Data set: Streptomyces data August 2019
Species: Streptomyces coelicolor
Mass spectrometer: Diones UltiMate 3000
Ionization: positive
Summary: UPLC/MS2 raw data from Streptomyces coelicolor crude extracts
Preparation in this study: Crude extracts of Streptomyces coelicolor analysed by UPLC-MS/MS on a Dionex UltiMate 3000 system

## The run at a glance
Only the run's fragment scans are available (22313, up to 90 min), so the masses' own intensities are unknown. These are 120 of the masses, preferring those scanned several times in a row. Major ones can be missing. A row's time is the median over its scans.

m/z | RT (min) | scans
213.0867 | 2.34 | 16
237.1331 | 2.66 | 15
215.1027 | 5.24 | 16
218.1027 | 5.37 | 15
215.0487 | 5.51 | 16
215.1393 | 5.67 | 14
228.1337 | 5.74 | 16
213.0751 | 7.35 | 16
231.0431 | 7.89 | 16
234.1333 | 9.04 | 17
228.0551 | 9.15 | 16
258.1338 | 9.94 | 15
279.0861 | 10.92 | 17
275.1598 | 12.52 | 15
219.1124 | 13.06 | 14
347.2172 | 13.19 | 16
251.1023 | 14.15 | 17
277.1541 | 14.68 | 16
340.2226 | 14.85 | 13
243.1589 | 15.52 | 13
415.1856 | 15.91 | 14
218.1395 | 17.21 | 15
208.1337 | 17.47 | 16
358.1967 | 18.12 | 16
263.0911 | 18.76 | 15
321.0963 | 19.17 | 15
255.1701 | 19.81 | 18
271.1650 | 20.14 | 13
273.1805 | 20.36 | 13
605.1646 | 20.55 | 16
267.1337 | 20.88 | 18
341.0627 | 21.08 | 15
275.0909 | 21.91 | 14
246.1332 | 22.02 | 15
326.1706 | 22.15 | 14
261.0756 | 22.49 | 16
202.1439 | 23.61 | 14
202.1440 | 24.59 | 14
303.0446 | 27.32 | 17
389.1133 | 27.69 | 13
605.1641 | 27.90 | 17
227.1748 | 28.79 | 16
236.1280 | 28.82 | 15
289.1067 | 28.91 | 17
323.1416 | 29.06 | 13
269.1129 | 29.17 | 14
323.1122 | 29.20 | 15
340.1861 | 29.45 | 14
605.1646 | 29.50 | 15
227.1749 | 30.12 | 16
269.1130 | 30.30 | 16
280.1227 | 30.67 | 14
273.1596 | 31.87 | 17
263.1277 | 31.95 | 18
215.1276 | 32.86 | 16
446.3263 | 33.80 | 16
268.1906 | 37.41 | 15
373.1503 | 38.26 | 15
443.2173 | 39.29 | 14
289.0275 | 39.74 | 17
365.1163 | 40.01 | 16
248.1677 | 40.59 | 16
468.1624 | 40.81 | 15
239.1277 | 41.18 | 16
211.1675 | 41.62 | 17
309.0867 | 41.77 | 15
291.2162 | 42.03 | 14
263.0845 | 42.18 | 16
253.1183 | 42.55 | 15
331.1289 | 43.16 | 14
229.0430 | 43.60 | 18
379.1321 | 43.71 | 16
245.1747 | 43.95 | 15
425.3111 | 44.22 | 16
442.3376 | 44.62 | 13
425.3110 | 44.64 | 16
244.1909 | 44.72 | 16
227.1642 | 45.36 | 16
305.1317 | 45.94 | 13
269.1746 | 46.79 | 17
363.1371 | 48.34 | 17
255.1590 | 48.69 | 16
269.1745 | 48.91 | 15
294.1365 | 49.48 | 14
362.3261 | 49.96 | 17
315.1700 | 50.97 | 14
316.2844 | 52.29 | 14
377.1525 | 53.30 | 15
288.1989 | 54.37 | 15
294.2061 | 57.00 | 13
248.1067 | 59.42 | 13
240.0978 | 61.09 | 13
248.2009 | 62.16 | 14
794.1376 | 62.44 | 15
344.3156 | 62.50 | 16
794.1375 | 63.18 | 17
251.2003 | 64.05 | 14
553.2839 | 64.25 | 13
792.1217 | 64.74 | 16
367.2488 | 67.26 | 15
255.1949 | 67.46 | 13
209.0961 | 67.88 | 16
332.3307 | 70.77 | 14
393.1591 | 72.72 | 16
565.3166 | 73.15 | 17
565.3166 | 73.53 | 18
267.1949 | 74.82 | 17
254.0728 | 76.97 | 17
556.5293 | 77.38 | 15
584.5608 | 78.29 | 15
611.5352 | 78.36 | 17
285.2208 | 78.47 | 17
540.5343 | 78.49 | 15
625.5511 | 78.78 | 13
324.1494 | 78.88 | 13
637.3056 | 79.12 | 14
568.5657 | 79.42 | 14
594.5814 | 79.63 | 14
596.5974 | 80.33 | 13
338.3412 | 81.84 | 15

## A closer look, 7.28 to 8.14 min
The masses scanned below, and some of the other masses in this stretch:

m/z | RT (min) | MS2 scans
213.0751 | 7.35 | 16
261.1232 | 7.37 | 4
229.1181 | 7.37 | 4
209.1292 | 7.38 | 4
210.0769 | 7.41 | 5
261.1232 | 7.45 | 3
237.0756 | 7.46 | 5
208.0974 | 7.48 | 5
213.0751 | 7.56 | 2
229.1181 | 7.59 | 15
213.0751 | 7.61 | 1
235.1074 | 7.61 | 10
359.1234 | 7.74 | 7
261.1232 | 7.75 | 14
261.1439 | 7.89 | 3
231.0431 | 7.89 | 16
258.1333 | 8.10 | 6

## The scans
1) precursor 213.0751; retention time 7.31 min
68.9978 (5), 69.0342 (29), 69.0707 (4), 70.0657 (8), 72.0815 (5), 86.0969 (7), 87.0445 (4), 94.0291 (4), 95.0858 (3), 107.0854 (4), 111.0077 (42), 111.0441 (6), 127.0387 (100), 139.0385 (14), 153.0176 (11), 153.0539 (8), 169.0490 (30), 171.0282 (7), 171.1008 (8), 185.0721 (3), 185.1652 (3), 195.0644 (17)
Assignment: Likely formula C10H12O5 ([M+H]+, ion C10H13O5+).
Chance of each structure for C10H12O5 [M+H]+: 14% CC(O)CC(=O)Cc1cc(O)cc(=O)o1 (in silico) | 86% something else
Peak formulas, by exact mass: 195.0644 C10H11O4+ (loss of H2O) | 171.0282 C7H7O5+ (loss of C3H6) | 169.0490 C8H9O4+ (loss of C2H4O) | 153.0539 C8H9O3+ (loss of C2H4O2) | 153.0176 C7H5O4+ (loss of C3H8O) | 139.0385 C7H7O3+ (loss of C3H6O2) | 127.0387 C6H7O3+ (loss of C4H6O2) | 111.0441 C6H7O2+ | 111.0077 C5H3O3+ | 87.0445 C4H7O2+ | 69.0707 C5H9+ | 69.0342 C4H5O+ | 68.9978 C3HO2+

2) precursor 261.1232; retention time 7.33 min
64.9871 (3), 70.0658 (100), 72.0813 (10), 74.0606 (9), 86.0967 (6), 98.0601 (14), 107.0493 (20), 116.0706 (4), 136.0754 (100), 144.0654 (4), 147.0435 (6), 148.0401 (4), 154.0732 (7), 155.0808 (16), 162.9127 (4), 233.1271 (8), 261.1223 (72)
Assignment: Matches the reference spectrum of cyclo(tyrosyl-prolyl). Formula C14H16N2O3, ion [M+H]+, structure O=C1C(Cc2ccc(O)cc2)N=C(O)C2CCCN12.
Peak formulas, by exact mass: 261.1223 C14H17N2O3+ precursor | 233.1271 C13H17N2O2+ (loss of CO) | 155.0808 C7H11N2O2+ from *C1N=C(O)C2CCCN2C1=O | 147.0435 C9H7O2+ | 136.0754 C8H10NO+ tyrosine immonium | 107.0493 C7H7O+ hydroxybenzyl | 98.0601 C5H8NO+ | 70.0658 C4H8N+ pyrrolinium (proline/pyrrolidine immonium)

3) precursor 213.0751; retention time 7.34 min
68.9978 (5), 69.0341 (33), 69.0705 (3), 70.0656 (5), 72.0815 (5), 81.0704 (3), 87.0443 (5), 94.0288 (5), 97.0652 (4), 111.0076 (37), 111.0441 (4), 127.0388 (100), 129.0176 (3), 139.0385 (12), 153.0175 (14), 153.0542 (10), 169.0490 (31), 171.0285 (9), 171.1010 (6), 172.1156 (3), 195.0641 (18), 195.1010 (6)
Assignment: Likely formula C10H12O5 ([M+H]+, ion C10H13O5+).
Chance of each structure for C10H12O5 [M+H]+: 14% CC(O)CC(=O)Cc1cc(O)cc(=O)o1 (in silico) | 86% something else
Peak formulas, by exact mass: 195.0641 C10H11O4+ (loss of H2O) | 171.0285 C7H7O5+ (loss of C3H6) | 169.0490 C8H9O4+ (loss of C2H4O) | 153.0542 C8H9O3+ (loss of C2H4O2) | 153.0175 C7H5O4+ (loss of C3H8O) | 139.0385 C7H7O3+ (loss of C3H6O2) | 127.0388 C6H7O3+ (loss of C4H6O2) | 111.0076 C5H3O3+ | 87.0443 C4H7O2+ | 69.0341 C4H5O+ | 68.9978 C3HO2+

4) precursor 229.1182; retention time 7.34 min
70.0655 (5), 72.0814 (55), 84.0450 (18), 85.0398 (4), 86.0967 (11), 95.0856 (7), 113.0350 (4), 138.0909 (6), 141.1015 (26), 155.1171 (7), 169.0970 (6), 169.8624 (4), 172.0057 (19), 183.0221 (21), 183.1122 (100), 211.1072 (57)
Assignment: Likely formula C10H16N2O4 ([M+H]+, ion C10H17N2O4+).
Chance of each structure for C10H16N2O4 [M+H]+: 48% 3-(3,6-dioxo-5-propan-2-ylpiperazin-2-yl)propanoic acid, CC(C)C1NC(=O)C(CCC(=O)O)NC1=O | 8% Pyroglutamylvaline, CC(C)C(NC(=O)C1CCC(=O)N1)C(=O)O | 44% something else
Peak formulas, by exact mass: 211.1072 C10H15N2O3+ (loss of H2O) | 183.1122 C9H15N2O2+ (loss of CH2O2) | 169.0970 C8H13N2O2+ (loss of C2H4O2) | 155.1171 C8H15N2O+ (loss of C2H2O3) | 141.1015 C7H13N2O+ (loss of C3H4O3) | 138.0909 C8H12NO+ (loss of C2H5NO3) | 113.0350 C4H5N2O2+ | 95.0856 C7H11+ | 86.0967 C5H12N+ | 84.0450 C4H6NO+ | 72.0814 C4H10N+ | 70.0655 C4H8N+

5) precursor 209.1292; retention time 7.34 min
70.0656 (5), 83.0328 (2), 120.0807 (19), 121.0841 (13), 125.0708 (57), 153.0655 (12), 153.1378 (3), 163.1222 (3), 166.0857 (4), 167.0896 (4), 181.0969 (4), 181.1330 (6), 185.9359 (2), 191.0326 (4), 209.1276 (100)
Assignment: The ion is C11H17N2O2+.
Peak formulas, by exact mass: 209.1276 C11H17N2O2+ precursor | 181.1330 C10H17N2O+ (loss of CO) | 181.0969 C9H13N2O2+ (loss of C2H4) | 166.0857 C9H12NO2+ (loss of C2H5N) | 163.1222 C10H15N2+ (loss of CH2O2) | 153.1378 C9H17N2+ (loss of C2O2) | 153.0655 C7H9N2O2+ (loss of C4H8) | 125.0708 C6H9N2O+ (loss of C5H8O) | 120.0807 C8H10N+ (loss of C3H7NO2) | 70.0656 C4H8N+

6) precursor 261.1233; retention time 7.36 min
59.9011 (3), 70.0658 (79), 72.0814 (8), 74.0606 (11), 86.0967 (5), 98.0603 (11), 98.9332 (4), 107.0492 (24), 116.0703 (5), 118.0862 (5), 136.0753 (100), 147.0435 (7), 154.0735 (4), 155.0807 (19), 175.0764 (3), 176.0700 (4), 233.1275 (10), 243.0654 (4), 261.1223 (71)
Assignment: Level 2: cyclo(tyrosyl-prolyl) | C14H16N2O3 | [M+H]+ | O=C1C(Cc2ccc(O)cc2)N=C(O)C2CCCN12 Isomers are not excluded.
Peak formulas, by exact mass: 261.1223 C14H17N2O3+ precursor | 233.1275 C13H17N2O2+ (loss of CO) | 155.0807 C7H11N2O2+ from *C1N=C(O)C2CCCN2C1=O | 147.0435 C9H7O2+ | 136.0753 C8H10NO+ tyrosine immonium | 107.0492 C7H7O+ hydroxybenzyl | 98.0603 C5H8NO+ | 70.0658 C4H8N+ pyrrolinium (proline/pyrrolidine immonium)

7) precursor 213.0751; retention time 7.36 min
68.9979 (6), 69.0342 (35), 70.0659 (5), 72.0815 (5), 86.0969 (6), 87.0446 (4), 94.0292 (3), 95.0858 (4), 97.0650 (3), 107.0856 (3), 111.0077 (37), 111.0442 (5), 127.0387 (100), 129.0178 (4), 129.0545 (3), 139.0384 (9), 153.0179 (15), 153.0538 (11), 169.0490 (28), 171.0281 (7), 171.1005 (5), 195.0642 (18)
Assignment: Likely formula C10H12O5 ([M+H]+, ion C10H13O5+).
Chance of each structure for C10H12O5 [M+H]+: 14% CC(O)CC(=O)Cc1cc(O)cc(=O)o1 (in silico) | 86% something else
Peak formulas, by exact mass: 195.0642 C10H11O4+ (loss of H2O) | 171.0281 C7H7O5+ (loss of C3H6) | 169.0490 C8H9O4+ (loss of C2H4O) | 153.0538 C8H9O3+ (loss of C2H4O2) | 153.0179 C7H5O4+ (loss of C3H8O) | 139.0384 C7H7O3+ (loss of C3H6O2) | 127.0387 C6H7O3+ (loss of C4H6O2) | 111.0442 C6H7O2+ | 111.0077 C5H3O3+ | 95.0858 C7H11+ | 87.0446 C4H7O2+ | 69.0342 C4H5O+ | 68.9979 C3HO2+

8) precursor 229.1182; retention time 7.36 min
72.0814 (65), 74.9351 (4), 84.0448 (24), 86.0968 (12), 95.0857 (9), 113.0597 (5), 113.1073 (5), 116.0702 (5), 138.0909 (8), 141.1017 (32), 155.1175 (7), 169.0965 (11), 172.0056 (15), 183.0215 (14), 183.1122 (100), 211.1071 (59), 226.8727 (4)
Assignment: Likely formula C10H16N2O4 ([M+H]+, ion C10H17N2O4+).
Chance of each structure for C10H16N2O4 [M+H]+: 48% 3-(3,6-dioxo-5-propan-2-ylpiperazin-2-yl)propanoic acid, CC(C)C1NC(=O)C(CCC(=O)O)NC1=O | 8% Pyroglutamylvaline, CC(C)C(NC(=O)C1CCC(=O)N1)C(=O)O | 44% something else
Peak formulas, by exact mass: 211.1071 C10H15N2O3+ (loss of H2O) | 183.1122 C9H15N2O2+ (loss of CH2O2) | 169.0965 C8H13N2O2+ (loss of C2H4O2) | 155.1175 C8H15N2O+ (loss of C2H2O3) | 141.1017 C7H13N2O+ (loss of C3H4O3) | 138.0909 C8H12NO+ (loss of C2H5NO3) | 116.0702 C5H10NO2+ | 113.1073 C6H13N2+ | 113.0597 C6H9O2+ | 95.0857 C7H11+ | 86.0968 C5H12N+ | 84.0448 C4H6NO+ | 72.0814 C4H10N+

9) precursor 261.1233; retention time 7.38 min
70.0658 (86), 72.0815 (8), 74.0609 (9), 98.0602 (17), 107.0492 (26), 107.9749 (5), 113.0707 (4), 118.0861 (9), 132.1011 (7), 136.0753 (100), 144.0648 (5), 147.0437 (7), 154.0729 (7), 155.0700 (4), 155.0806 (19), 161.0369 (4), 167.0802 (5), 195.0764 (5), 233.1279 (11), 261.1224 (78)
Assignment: Putatively cyclo(tyrosyl-prolyl) (C14H16N2O3, [M+H]+): N12CCCC1C(O)=NC(Cc1ccc(O)cc1)C2=O Regioisomers cannot be ruled out by MS2.
Peak formulas, by exact mass: 261.1224 C14H17N2O3+ precursor | 233.1279 C13H17N2O2+ (loss of CO) | 155.0806 C7H11N2O2+ from *C1N=C(O)C2CCCN2C1=O | 147.0437 C9H7O2+ | 136.0753 C8H10NO+ tyrosine immonium | 113.0707 C5H9N2O+ | 107.0492 C7H7O+ hydroxybenzyl | 98.0602 C5H8NO+ | 70.0658 C4H8N+ pyrrolinium (proline/pyrrolidine immonium)

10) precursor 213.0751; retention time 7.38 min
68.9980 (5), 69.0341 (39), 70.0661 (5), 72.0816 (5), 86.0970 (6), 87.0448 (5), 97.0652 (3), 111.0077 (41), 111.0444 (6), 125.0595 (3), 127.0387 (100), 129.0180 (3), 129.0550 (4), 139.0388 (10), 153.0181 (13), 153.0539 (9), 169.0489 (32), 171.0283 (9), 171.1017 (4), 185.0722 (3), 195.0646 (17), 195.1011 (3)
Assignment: Likely formula C10H12O5 ([M+H]+, ion C10H13O5+).
Chance of each structure for C10H12O5 [M+H]+: 14% CC(O)CC(=O)Cc1cc(O)cc(=O)o1 (in silico) | 86% something else
Peak formulas, by exact mass: 195.0646 C10H11O4+ (loss of H2O) | 171.0283 C7H7O5+ (loss of C3H6) | 169.0489 C8H9O4+ (loss of C2H4O) | 153.0539 C8H9O3+ (loss of C2H4O2) | 153.0181 C7H5O4+ (loss of C3H8O) | 139.0388 C7H7O3+ (loss of C3H6O2) | 127.0387 C6H7O3+ (loss of C4H6O2) | 111.0444 C6H7O2+ | 111.0077 C5H3O3+ | 87.0448 C4H7O2+ | 69.0341 C4H5O+

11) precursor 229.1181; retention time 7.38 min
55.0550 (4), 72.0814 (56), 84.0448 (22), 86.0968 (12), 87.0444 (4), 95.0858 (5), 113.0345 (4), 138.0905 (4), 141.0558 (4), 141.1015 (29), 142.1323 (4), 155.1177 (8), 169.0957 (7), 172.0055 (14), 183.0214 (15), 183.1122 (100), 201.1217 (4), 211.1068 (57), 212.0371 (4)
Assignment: Likely formula C10H16N2O4 ([M+H]+, ion C10H17N2O4+).
Chance of each structure for C10H16N2O4 [M+H]+: 48% 3-(3,6-dioxo-5-propan-2-ylpiperazin-2-yl)propanoic acid, CC(C)C1NC(=O)C(CCC(=O)O)NC1=O | 8% Pyroglutamylvaline, CC(C)C(NC(=O)C1CCC(=O)N1)C(=O)O | 44% something else
Peak formulas, by exact mass: 211.1068 C10H15N2O3+ (loss of H2O) | 183.1122 C9H15N2O2+ (loss of CH2O2) | 169.0957 C8H13N2O2+ (loss of C2H4O2) | 155.1177 C8H15N2O+ (loss of C2H2O3) | 141.1015 C7H13N2O+ (loss of C3H4O3) | 138.0905 C8H12NO+ (loss of C2H5NO3) | 113.0345 C4H5N2O2+ | 95.0858 C7H11+ | 86.0968 C5H12N+ | 84.0448 C4H6NO+ | 72.0814 C4H10N+ | 55.0550 C4H7+

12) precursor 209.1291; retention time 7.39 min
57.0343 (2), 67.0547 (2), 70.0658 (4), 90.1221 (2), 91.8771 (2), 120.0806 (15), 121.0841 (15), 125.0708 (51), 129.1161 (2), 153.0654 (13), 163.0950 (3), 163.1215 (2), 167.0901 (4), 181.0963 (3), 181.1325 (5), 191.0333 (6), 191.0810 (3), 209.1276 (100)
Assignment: The ion is C11H17N2O2+. Class: Carboxylic acids and derivatives.
Peak formulas, by exact mass: 209.1276 C11H17N2O2+ precursor | 181.1325 C10H17N2O+ (loss of CO) | 181.0963 C9H13N2O2+ (loss of C2H4) | 163.1215 C10H15N2+ (loss of CH2O2) | 153.0654 C7H9N2O2+ (loss of C4H8) | 125.0708 C6H9N2O+ (loss of C5H8O) | 120.0806 C8H10N+ (loss of C3H7NO2) | 70.0658 C4H8N+ | 67.0547 C5H7+

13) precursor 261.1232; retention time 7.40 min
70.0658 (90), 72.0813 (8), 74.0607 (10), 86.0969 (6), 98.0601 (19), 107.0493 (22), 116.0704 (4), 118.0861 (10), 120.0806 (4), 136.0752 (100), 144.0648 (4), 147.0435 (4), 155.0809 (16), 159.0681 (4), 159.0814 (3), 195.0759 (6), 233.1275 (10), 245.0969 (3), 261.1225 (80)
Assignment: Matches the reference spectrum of cyclo(tyrosyl-prolyl). Formula C14H16N2O3, ion [M+H]+, structure O=C1C(Cc2ccc(O)cc2)N=C(O)C2CCCN12.
Peak formulas, by exact mass: 261.1225 C14H17N2O3+ precursor | 233.1275 C13H17N2O2+ (loss of CO) | 155.0809 C7H11N2O2+ from *C1N=C(O)C2CCCN2C1=O | 147.0435 C9H7O2+ | 136.0752 C8H10NO+ tyrosine immonium | 107.0493 C7H7O+ hydroxybenzyl | 98.0601 C5H8NO+ | 70.0658 C4H8N+ pyrrolinium (proline/pyrrolidine immonium)

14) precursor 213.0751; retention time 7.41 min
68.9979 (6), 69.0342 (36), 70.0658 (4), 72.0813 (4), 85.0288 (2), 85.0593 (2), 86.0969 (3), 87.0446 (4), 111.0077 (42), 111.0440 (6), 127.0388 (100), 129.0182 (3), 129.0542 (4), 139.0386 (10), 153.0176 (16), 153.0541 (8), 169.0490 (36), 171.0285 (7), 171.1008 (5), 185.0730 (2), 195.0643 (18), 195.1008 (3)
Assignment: Likely formula C10H12O5 ([M+H]+, ion C10H13O5+).
Chance of each structure for C10H12O5 [M+H]+: 14% CC(O)CC(=O)Cc1cc(O)cc(=O)o1 (in silico) | 86% something else
Peak formulas, by exact mass: 195.0643 C10H11O4+ (loss of H2O) | 171.0285 C7H7O5+ (loss of C3H6) | 169.0490 C8H9O4+ (loss of C2H4O) | 153.0541 C8H9O3+ (loss of C2H4O2) | 153.0176 C7H5O4+ (loss of C3H8O) | 139.0386 C7H7O3+ (loss of C3H6O2) | 129.0542 C6H9O3+ (loss of C4H4O2) | 127.0388 C6H7O3+ (loss of C4H6O2) | 111.0440 C6H7O2+ | 111.0077 C5H3O3+ | 87.0446 C4H7O2+ | 69.0342 C4H5O+ | 68.9979 C3HO2+

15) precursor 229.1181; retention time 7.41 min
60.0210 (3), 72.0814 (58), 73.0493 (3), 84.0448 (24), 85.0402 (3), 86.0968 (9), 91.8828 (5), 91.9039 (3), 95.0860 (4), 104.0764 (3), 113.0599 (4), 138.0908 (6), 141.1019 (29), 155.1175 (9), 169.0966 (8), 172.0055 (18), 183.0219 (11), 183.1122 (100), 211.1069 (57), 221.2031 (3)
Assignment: Likely formula C10H16N2O4 ([M+H]+, ion C10H17N2O4+).
Chance of each structure for C10H16N2O4 [M+H]+: 48% 3-(3,6-dioxo-5-propan-2-ylpiperazin-2-yl)propanoic acid, CC(C)C1NC(=O)C(CCC(=O)O)NC1=O | 8% Pyroglutamylvaline, CC(C)C(NC(=O)C1CCC(=O)N1)C(=O)O | 44% something else
Peak formulas, by exact mass: 211.1069 C10H15N2O3+ (loss of H2O) | 183.1122 C9H15N2O2+ (loss of CH2O2) | 169.0966 C8H13N2O2+ (loss of C2H4O2) | 155.1175 C8H15N2O+ (loss of C2H2O3) | 141.1019 C7H13N2O+ (loss of C3H4O3) | 138.0908 C8H12NO+ (loss of C2H5NO3) | 113.0599 C6H9O2+ | 86.0968 C5H12N+ | 84.0448 C4H6NO+ | 72.0814 C4H10N+

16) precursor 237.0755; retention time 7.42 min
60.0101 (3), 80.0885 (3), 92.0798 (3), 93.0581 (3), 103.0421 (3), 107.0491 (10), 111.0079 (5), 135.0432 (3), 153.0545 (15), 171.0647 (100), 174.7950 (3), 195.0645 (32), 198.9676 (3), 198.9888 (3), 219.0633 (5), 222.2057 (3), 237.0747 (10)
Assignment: Likely formula C12H12O5 ([M+H]+, ion C12H13O5+).
Peak formulas, by exact mass: 237.0747 C12H13O5+ precursor | 219.0633 C12H11O4+ (loss of H2O) | 195.0645 C10H11O4+ (loss of C2H2O) | 171.0647 C8H11O4+ (loss of C4H2O) | 153.0545 C8H9O3+ (loss of C4H4O2) | 111.0079 C5H3O3+ | 107.0491 C7H7O+

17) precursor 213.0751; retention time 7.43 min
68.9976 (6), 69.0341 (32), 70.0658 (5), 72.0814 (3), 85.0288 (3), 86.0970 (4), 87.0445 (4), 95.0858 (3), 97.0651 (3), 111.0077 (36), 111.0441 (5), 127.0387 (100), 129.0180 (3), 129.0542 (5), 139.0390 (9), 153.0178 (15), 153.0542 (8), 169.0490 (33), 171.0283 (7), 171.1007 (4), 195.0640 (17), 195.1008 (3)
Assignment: Likely formula C10H12O5 ([M+H]+, ion C10H13O5+).
Chance of each structure for C10H12O5 [M+H]+: 14% CC(O)CC(=O)Cc1cc(O)cc(=O)o1 (in silico) | 86% something else
Peak formulas, by exact mass: 195.0640 C10H11O4+ (loss of H2O) | 171.0283 C7H7O5+ (loss of C3H6) | 169.0490 C8H9O4+ (loss of C2H4O) | 153.0542 C8H9O3+ (loss of C2H4O2) | 153.0178 C7H5O4+ (loss of C3H8O) | 139.0390 C7H7O3+ (loss of C3H6O2) | 129.0542 C6H9O3+ (loss of C4H4O2) | 127.0387 C6H7O3+ (loss of C4H6O2) | 111.0441 C6H7O2+ | 111.0077 C5H3O3+ | 69.0341 C4H5O+ | 68.9976 C3HO2+

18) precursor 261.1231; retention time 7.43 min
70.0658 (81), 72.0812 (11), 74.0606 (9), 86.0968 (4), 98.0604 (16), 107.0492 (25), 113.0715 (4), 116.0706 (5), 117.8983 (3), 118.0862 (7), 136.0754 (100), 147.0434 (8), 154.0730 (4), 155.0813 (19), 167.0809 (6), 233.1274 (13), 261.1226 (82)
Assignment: Level 2: cyclo(tyrosyl-prolyl) | C14H16N2O3 | [M+H]+ | C1CCN2C(=O)C(Cc3ccc(O)cc3)N=C(O)C12.
Peak formulas, by exact mass: 261.1226 C14H17N2O3+ precursor | 233.1274 C13H17N2O2+ (loss of CO) | 155.0813 C7H11N2O2+ from *C1N=C(O)C2CCCN2C1=O | 147.0434 C9H7O2+ | 136.0754 C8H10NO+ tyrosine immonium | 113.0715 C5H9N2O+ | 107.0492 C7H7O+ hydroxybenzyl | 98.0604 C5H8NO+ | 70.0658 C4H8N+ pyrrolinium (proline/pyrrolidine immonium)

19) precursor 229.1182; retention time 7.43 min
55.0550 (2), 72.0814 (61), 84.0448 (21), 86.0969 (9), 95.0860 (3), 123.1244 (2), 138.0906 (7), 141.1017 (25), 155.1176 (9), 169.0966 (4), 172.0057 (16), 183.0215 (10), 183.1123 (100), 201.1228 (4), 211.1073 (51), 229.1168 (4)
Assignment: Likely formula C10H16N2O4 ([M+H]+, ion C10H17N2O4+).
Chance of each structure for C10H16N2O4 [M+H]+: 48% 3-(3,6-dioxo-5-propan-2-ylpiperazin-2-yl)propanoic acid, CC(C)C1NC(=O)C(CCC(=O)O)NC1=O | 8% Pyroglutamylvaline, CC(C)C(NC(=O)C1CCC(=O)N1)C(=O)O | 44% something else
Peak formulas, by exact mass: 229.1168 C10H17N2O4+ precursor | 211.1073 C10H15N2O3+ (loss of H2O) | 183.1123 C9H15N2O2+ (loss of CH2O2) | 169.0966 C8H13N2O2+ (loss of C2H4O2) | 155.1176 C8H15N2O+ (loss of C2H2O3) | 141.1017 C7H13N2O+ (loss of C3H4O3) | 138.0906 C8H12NO+ (loss of C2H5NO3) | 86.0969 C5H12N+ | 84.0448 C4H6NO+ | 72.0814 C4H10N+

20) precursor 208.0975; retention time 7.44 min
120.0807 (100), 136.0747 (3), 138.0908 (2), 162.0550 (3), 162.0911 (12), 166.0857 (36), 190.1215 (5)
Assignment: N-acetylphenylalanine, C11H13NO3, [M+H]+, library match (level 2). SMILES CC(=O)NC(Cc1ccccc1)C(=O)O.
Peak formulas, by exact mass: 166.0857 C9H12NO2+ (loss of C2H2O) | 162.0911 C10H12NO+ (loss of CH2O2) | 120.0807 C8H10N+ phenylalanine immonium

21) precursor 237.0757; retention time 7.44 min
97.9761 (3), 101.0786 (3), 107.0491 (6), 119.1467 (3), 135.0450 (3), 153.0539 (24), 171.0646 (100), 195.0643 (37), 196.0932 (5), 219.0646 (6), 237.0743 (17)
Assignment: Likely formula C12H12O5 ([M+H]+, ion C12H13O5+).
Peak formulas, by exact mass: 237.0743 C12H13O5+ precursor | 219.0646 C12H11O4+ (loss of H2O) | 195.0643 C10H11O4+ (loss of C2H2O) | 171.0646 C8H11O4+ (loss of C4H2O) | 153.0539 C8H9O3+ (loss of C4H4O2) | 107.0491 C7H7O+

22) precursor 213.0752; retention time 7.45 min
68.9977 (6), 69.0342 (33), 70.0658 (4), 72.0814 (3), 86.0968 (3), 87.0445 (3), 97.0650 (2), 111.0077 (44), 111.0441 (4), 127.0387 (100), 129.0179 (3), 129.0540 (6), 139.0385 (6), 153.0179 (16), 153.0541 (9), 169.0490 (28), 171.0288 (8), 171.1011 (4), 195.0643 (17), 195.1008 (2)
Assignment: Likely formula C10H12O5 ([M+H]+, ion C10H13O5+).
Chance of each structure for C10H12O5 [M+H]+: 14% CC(O)CC(=O)Cc1cc(O)cc(=O)o1 (in silico) | 86% something else
Peak formulas, by exact mass: 195.0643 C10H11O4+ (loss of H2O) | 171.0288 C7H7O5+ (loss of C3H6) | 169.0490 C8H9O4+ (loss of C2H4O) | 153.0541 C8H9O3+ (loss of C2H4O2) | 153.0179 C7H5O4+ (loss of C3H8O) | 139.0385 C7H7O3+ (loss of C3H6O2) | 129.0540 C6H9O3+ (loss of C4H4O2) | 127.0387 C6H7O3+ (loss of C4H6O2) | 111.0441 C6H7O2+ | 111.0077 C5H3O3+ | 69.0342 C4H5O+ | 68.9977 C3HO2+

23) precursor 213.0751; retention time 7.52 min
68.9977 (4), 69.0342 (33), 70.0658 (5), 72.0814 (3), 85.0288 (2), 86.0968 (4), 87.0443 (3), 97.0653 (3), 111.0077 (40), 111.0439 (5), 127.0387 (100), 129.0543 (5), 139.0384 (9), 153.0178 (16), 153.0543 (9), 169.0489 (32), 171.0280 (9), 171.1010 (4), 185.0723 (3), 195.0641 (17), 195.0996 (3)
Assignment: Likely formula C10H12O5 ([M+H]+, ion C10H13O5+).
Chance of each structure for C10H12O5 [M+H]+: 14% CC(O)CC(=O)Cc1cc(O)cc(=O)o1 (in silico) | 86% something else
Peak formulas, by exact mass: 195.0641 C10H11O4+ (loss of H2O) | 171.0280 C7H7O5+ (loss of C3H6) | 169.0489 C8H9O4+ (loss of C2H4O) | 153.0543 C8H9O3+ (loss of C2H4O2) | 153.0178 C7H5O4+ (loss of C3H8O) | 139.0384 C7H7O3+ (loss of C3H6O2) | 129.0543 C6H9O3+ (loss of C4H4O2) | 127.0387 C6H7O3+ (loss of C4H6O2) | 111.0439 C6H7O2+ | 111.0077 C5H3O3+ | 69.0342 C4H5O+ | 68.9977 C3HO2+

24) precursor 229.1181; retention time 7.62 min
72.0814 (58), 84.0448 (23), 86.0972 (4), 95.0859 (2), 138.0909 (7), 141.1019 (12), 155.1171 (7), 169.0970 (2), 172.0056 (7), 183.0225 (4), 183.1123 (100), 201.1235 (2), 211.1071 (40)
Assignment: Likely formula C10H16N2O4 ([M+H]+, ion C10H17N2O4+).
Chance of each structure for C10H16N2O4 [M+H]+: 48% 3-(3,6-dioxo-5-propan-2-ylpiperazin-2-yl)propanoic acid, CC(C)C1NC(=O)C(CCC(=O)O)NC1=O | 8% Pyroglutamylvaline, CC(C)C(NC(=O)C1CCC(=O)N1)C(=O)O | 44% something else
Peak formulas, by exact mass: 211.1071 C10H15N2O3+ (loss of H2O) | 183.1123 C9H15N2O2+ (loss of CH2O2) | 155.1171 C8H15N2O+ (loss of C2H2O3) | 141.1019 C7H13N2O+ (loss of C3H4O3) | 138.0909 C8H12NO+ (loss of C2H5NO3) | 86.0972 C5H12N+ | 84.0448 C4H6NO+ | 72.0814 C4H10N+

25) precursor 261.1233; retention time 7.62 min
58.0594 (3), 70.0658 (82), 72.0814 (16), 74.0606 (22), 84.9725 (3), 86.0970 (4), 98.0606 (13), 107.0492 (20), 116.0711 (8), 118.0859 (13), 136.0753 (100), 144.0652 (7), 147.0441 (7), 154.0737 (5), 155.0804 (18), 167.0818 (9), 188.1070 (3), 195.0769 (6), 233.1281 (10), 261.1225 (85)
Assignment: Tentative: cyclo(tyrosyl-prolyl) (C14H16N2O3, [M+H]+), O=C1C(Cc2ccc(O)cc2)N=C(O)C2CCCN12, or a close isomer.
Peak formulas, by exact mass: 261.1225 C14H17N2O3+ precursor | 233.1281 C13H17N2O2+ (loss of CO) | 188.1070 C12H14NO+ (loss of C2H3NO2) | 155.0804 C7H11N2O2+ | 147.0441 C9H7O2+ | 136.0753 C8H10NO+ | 107.0492 C7H7O+ | 98.0606 C5H8NO+ | 70.0658 C4H8N+

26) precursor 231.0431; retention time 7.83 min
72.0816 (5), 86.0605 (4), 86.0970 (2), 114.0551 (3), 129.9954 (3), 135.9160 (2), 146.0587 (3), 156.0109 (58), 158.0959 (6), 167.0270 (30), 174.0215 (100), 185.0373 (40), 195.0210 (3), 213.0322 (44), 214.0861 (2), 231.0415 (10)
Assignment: Likely formula C8H10N2O4S ([M+H]+, ion C8H11N2O4S+).
Chance of each structure for C8H10N2O4S [M+H]+: 20% CC(O)c1nc(C(=O)NCC(=O)O)cs1 (in silico) | 3% NC1C(=O)N2C(C(=O)O)=C(CO)CSC12 | 77% something else
Peak formulas, by exact mass: 231.0415 C8H11N2O4S+ precursor | 213.0322 C8H9N2O3S+ (loss of H2O) | 185.0373 C7H9N2O2S+ (loss of CH2O2) | 174.0215 C6H8NO3S+ (loss of C2H3NO) | 167.0270 C7H7N2OS+ (loss of CH2O2 + H2O) | 156.0109 C6H6NO2S+ (loss of C2H5NO2)

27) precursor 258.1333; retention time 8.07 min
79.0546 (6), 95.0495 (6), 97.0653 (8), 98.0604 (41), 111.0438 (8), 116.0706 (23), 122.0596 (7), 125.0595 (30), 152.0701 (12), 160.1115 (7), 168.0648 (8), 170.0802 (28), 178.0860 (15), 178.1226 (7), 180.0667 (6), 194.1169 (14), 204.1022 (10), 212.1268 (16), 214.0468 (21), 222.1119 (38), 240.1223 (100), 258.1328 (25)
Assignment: Likely formula C12H19NO5 ([M+H]+, ion C12H20NO5+).
Peak formulas, by exact mass: 258.1328 C12H20NO5+ precursor | 240.1223 C12H18NO4+ (loss of H2O) | 222.1119 C12H16NO3+ (loss of 2 H2O) | 212.1268 C11H18NO3+ (loss of CH2O2) | 204.1022 C12H14NO2+ (loss of 3 H2O) | 194.1169 C11H16NO2+ (loss of CH2O2 + H2O) | 178.1226 C11H16NO+ (loss of CH4O4) | 178.0860 C10H12NO2+ | 170.0802 C8H12NO3+ (loss of C4H8O2) | 168.0648 C8H10NO3+ (loss of C4H10O2) | 160.1115 C11H14N+ | 152.0701 C8H10NO2+ | 125.0595 C7H9O2+ | 122.0596 C7H8NO+ | 116.0706 C5H10NO2+ | 111.0438 C6H7O2+ | 98.0604 C5H8NO+ | 97.0653 C6H9O+ | 95.0495 C6H7O+ | 79.0546 C6H7+

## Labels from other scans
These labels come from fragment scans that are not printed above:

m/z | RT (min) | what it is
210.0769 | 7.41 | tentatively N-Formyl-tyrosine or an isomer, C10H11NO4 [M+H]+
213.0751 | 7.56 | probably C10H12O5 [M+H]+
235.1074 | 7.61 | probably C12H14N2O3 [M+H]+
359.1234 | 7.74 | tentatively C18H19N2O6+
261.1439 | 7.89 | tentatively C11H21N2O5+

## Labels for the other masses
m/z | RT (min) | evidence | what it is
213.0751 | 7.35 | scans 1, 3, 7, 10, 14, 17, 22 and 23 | probably C10H12O5 [M+H]+
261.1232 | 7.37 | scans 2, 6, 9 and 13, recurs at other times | putatively cyclo(tyrosyl-prolyl), C14H16N2O3 [M+H]+ (perhaps background, or a peak's tail)
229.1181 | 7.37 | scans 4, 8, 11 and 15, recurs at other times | probably C10H16N2O4 [M+H]+ (perhaps background, or a peak's tail)
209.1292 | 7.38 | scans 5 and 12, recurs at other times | C11H17N2O2+ (perhaps background, or a peak's tail)
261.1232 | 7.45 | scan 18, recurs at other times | putatively cyclo(tyrosyl-prolyl), C14H16N2O3 [M+H]+ (perhaps background, or a peak's tail)
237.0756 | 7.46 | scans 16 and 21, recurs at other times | probably C12H12O5 [M+H]+ (perhaps background, or a peak's tail)
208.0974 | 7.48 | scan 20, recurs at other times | putatively N-acetylphenylalanine, C11H13NO3 [M+H]+ (perhaps background, or a peak's tail)
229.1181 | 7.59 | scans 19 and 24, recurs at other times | probably C10H16N2O4 [M+H]+ (perhaps background, or a peak's tail)
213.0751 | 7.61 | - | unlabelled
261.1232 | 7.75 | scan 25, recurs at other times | tentatively cyclo(tyrosyl-prolyl) or an isomer, C14H16N2O3 [M+H]+ (perhaps background, or a peak's tail)
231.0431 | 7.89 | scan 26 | probably C8H10N2O4S [M+H]+
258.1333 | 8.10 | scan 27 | probably C12H19NO5 [M+H]+